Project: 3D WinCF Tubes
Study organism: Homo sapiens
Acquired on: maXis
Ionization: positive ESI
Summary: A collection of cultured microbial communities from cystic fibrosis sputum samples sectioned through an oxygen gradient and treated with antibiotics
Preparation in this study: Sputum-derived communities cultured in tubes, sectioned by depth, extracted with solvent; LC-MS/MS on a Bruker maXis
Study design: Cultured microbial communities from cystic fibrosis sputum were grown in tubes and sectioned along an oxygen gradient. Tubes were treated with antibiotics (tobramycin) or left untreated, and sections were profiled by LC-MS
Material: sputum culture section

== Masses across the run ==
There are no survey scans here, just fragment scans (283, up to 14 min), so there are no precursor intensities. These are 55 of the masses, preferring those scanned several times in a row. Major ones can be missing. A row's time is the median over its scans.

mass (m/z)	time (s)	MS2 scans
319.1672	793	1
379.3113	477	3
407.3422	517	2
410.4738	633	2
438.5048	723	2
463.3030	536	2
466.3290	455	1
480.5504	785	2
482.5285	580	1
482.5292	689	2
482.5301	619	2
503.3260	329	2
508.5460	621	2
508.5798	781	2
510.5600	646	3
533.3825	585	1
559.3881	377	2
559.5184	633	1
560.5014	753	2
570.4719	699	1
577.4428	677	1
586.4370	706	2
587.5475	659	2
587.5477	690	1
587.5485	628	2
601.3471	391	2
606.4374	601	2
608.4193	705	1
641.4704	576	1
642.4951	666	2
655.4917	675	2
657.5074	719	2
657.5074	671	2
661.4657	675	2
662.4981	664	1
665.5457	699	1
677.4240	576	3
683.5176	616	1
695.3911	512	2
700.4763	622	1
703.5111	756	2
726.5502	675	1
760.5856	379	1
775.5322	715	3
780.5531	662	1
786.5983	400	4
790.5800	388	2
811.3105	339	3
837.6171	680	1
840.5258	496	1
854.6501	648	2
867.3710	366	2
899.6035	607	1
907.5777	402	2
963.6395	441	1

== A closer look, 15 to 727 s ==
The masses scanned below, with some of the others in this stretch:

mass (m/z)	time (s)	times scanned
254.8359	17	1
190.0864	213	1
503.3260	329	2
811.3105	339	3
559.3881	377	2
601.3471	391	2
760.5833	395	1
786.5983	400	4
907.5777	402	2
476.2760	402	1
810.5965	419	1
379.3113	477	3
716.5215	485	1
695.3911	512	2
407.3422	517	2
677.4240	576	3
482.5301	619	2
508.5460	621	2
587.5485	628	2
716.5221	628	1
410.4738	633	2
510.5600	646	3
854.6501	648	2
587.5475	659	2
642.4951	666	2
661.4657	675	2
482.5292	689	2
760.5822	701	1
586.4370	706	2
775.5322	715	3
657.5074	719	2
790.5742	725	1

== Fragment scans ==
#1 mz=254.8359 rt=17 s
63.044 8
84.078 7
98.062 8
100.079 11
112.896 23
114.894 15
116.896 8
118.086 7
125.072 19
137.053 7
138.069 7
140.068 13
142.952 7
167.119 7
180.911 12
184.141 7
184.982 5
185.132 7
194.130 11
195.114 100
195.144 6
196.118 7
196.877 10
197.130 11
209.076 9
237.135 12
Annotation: No confident match or formula.

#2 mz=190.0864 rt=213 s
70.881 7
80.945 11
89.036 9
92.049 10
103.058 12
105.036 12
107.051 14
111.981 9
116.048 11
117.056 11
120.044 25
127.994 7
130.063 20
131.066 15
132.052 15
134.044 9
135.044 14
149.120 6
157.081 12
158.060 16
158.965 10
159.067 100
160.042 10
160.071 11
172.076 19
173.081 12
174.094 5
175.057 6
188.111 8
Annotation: Likely formula C11H11NO2 ([M+H]+, ion C11H12NO2+). Class: Quinolines and derivatives.
Peak formulas, by exact mass:
  m/z 172.076 C11H10NO+ (loss of H2O)
  m/z 158.060 C10H8NO+ (loss of CH4O)
  m/z 135.044 C8H7O2+ (loss of C3H5N)
  m/z 130.063 C9H8N+ (loss of C2H4O2)
  m/z 120.044 C7H6NO+ (loss of C4H6O)
  m/z 92.049 C6H6N+ (loss of C5H6O2)
Chance of each structure for C11H11NO2 [M+H]+:
  2-(2-hydroxyethyl)-1H-quinolin-4-one, O=c1cc(CCO)[nH]c2ccccc12: 27%
  none of these: 73%

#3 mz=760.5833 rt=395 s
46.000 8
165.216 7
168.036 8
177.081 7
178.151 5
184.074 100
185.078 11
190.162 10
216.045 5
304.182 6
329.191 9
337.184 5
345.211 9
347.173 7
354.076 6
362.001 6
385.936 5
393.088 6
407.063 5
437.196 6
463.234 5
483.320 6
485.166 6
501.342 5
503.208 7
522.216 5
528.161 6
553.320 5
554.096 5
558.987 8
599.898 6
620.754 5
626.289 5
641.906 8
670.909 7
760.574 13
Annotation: [M+H]+ of PC 34:1, C42H82NO8P (rule-based lipid annotation).
Peak formulas, by exact mass:
  m/z 760.574 C42H83NO8P+ (precursor)
  m/z 347.173 C20H28O3P+
  m/z 329.191 C24H25O+

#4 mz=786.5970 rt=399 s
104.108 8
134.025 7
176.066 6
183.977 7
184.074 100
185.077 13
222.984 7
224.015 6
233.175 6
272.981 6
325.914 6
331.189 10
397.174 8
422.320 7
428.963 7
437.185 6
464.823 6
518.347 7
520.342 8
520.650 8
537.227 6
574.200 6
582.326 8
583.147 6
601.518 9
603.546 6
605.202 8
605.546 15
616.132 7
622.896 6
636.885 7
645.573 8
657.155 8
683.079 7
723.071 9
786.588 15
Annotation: Ion formula probably C44H85NO8P+. Class: Glycerophospholipids.
Peak formulas, by exact mass:
  m/z 605.546 C39H73O4+ (loss of C5H12NO4P)
  m/z 601.518 C39H69O4+
  m/z 520.342 C26H51NO7P+
  m/z 233.175 C12H25O4+
  m/z 104.108 C5H14NO+

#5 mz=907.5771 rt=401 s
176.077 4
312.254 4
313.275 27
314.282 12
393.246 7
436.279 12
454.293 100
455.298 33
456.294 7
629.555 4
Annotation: The ion is C42H89N2O14P2+. Class: Glycerophospholipids.
Peak formulas, by exact mass:
  m/z 314.282 C22H36N+
  m/z 312.254 C18H34NO3+

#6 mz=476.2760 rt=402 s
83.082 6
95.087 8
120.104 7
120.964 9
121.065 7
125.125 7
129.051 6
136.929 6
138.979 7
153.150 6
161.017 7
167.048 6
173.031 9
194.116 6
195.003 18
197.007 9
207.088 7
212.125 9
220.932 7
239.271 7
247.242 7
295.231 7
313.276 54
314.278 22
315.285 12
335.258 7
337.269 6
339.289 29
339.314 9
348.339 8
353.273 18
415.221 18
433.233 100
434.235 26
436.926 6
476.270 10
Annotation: Probably LPE 16:0, C21H44NO7P, as [M+Na]+.
Peak formulas, by exact mass:
  m/z 476.270 C21H44NNaO7P+ (precursor)
  m/z 433.233 C19H39NaO7P+ (loss of C2H5N)
  m/z 415.221 C19H37NaO6P+ (loss of C2H7NO)
  m/z 337.269 C19H38NaO3+ (loss of C2H6NO4P)
  m/z 247.242 C18H31+
  m/z 239.271 C17H35+
  m/z 212.125 C9H19NNaO3+
  m/z 167.048 C12H7O+
  m/z 138.979 C2H4O5P+
  m/z 129.051 C4H10NaO3+
  m/z 121.065 C8H9O+

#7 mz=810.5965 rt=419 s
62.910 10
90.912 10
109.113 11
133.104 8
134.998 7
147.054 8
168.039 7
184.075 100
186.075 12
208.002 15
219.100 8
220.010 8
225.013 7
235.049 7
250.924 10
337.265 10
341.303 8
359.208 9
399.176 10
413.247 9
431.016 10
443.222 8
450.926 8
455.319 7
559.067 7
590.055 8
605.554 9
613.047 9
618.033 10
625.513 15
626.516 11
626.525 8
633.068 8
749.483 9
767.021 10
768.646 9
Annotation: phosphatidylcholine; PC 38:4; C46H84NO8P; [M+H]+.
Peak formulas, by exact mass:
  m/z 341.303 C21H41O3+
  m/z 219.100 C13H15O3+
  m/z 186.075 C8H12NO4+

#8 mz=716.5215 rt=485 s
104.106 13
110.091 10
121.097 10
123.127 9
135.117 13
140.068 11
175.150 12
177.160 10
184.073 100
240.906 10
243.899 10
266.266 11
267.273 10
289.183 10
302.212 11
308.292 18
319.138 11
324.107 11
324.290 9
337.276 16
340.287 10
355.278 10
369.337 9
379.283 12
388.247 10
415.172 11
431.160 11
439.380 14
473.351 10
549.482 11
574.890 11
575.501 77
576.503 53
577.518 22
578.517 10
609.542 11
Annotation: The ion is C39H75NO8P+. Class: Glycerophospholipids.
Peak formulas, by exact mass:
  m/z 609.542 C38H73O5+ (loss of CH2NO3P)
  m/z 577.518 C37H69O4+ (loss of C2H6NO4P)
  m/z 575.501 C37H67O4+ (loss of C2H8NO4P)
  m/z 439.380 C27H51O4+
  m/z 379.283 C23H39O4+
  m/z 324.290 C20H38NO2+
  m/z 308.292 C20H38NO+
  m/z 302.212 C19H28NO2+
  m/z 184.073 C5H15NO4P+
  m/z 135.117 C10H15+
  m/z 104.106 C5H14NO+

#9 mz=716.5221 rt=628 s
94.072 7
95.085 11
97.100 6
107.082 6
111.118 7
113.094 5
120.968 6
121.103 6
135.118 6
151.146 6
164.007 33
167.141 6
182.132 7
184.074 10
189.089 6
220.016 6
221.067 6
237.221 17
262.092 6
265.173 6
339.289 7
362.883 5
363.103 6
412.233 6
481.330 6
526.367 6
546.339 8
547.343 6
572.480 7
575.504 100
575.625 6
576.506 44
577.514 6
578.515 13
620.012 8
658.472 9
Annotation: The ion is C39H75NO8P+. Class: Glycerophospholipids.
Peak formulas, by exact mass:
  m/z 578.515 C36H68NO4+ (loss of C3H7O4P)
  m/z 577.514 C37H69O4+ (loss of C2H6NO4P)
  m/z 575.504 C37H67O4+ (loss of C2H8NO4P)
  m/z 572.480 C33H67NO4P+ (loss of C6H8O4)
  m/z 339.289 C21H39O3+
  m/z 237.221 C16H29O+
  m/z 220.016 C10H7NO3P+
  m/z 189.089 C12H13O2+
  m/z 151.146 C11H19+
  m/z 120.968 C2H2O4P+
  m/z 113.094 C7H13O+
  m/z 97.100 C7H13+
  m/z 95.085 C7H11+

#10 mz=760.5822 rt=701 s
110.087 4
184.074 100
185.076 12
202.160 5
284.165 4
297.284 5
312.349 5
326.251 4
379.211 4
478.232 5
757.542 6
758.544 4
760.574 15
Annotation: [M+H]+ of PC 34:1, C42H82NO8P (rule-based lipid annotation).
Peak formulas, by exact mass:
  m/z 760.574 C42H83NO8P+ (precursor)
  m/z 284.165 C18H22NO2+

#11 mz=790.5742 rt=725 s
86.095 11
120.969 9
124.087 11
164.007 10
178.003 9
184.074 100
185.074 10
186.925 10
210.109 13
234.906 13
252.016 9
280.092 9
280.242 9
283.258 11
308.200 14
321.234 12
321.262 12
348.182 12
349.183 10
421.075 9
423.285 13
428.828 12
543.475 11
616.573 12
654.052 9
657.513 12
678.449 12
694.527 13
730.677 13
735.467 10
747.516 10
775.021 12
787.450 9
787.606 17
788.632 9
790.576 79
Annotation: Level 3: PC O-38:7 | C46H80NO7P | [M+H]+. Sum composition; the individual chains are not resolved.
Peak formulas, by exact mass:
  m/z 790.576 C46H81NO7P+ (precursor)
  m/z 694.527 C44H73NO3P+
  m/z 678.449 C38H65NO7P+ (loss of C8H16)
  m/z 543.475 C36H63O3+
  m/z 308.200 C21H26NO+
  m/z 280.092 C10H19NO6P+
  m/z 120.969 C2H2O4P+
  m/z 86.095 C5H12N+

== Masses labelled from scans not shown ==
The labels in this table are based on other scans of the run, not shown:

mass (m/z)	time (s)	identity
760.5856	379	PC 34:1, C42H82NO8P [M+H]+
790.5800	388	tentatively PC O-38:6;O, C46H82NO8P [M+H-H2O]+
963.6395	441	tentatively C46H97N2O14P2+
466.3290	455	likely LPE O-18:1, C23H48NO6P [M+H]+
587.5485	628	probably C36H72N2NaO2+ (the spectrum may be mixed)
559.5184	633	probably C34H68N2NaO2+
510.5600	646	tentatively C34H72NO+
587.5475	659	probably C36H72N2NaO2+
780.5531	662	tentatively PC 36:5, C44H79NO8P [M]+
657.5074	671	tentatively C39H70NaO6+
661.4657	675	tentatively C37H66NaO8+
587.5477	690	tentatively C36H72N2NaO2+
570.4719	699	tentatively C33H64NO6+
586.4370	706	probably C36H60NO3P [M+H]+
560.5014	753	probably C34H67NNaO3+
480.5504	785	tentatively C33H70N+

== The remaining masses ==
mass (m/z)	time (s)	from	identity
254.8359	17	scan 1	unassigned
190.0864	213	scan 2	probably C11H11NO2 [M+H]+
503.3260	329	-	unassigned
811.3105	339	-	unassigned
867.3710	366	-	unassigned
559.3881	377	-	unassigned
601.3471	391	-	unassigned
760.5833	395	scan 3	PC 34:1, C42H82NO8P [M+H]+
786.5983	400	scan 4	tentatively C44H85NO8P+
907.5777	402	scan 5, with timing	probably [2M+H]+ of the molecule that gives 476.2760 (likely LPE 16:0)
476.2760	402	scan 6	likely LPE 16:0, C21H44NO7P [M+Na]+
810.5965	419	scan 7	PC 38:4, C46H84NO8P [M+H]+
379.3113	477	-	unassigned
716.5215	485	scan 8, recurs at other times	C39H75NO8P+ (perhaps background, or a peak's tail)
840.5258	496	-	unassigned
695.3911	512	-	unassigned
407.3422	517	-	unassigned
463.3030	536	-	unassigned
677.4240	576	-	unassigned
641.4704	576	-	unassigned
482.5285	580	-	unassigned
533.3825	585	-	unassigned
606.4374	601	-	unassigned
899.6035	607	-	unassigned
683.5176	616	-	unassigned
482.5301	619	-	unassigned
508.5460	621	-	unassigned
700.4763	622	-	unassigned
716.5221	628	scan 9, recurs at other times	C39H75NO8P+ (perhaps background, or a peak's tail)
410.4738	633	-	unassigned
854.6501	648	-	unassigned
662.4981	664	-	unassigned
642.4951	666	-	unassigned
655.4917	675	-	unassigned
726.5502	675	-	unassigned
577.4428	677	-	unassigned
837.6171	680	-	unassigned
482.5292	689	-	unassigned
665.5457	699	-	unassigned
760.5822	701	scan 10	PC 34:1, C42H82NO8P [M+H]+
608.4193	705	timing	probably [M+Na]+ of the molecule that gives 586.4370 (C36H60NO3P)
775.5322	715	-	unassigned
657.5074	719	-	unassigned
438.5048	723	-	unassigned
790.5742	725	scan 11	PC O-38:7, C46H80NO7P [M+H]+
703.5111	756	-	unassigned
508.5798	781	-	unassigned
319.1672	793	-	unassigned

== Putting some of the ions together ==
- At 402 s, 2 masses probably come from one molecule, likely LPE 16:0 (C21H44NO7P): 476.2760 [M+Na]+ and 907.5777 [2M+H]+.
- At 706 s, 2 masses probably come from one molecule, C36H60NO3P: 586.4370 [M+H]+ and 608.4193 [M+Na]+.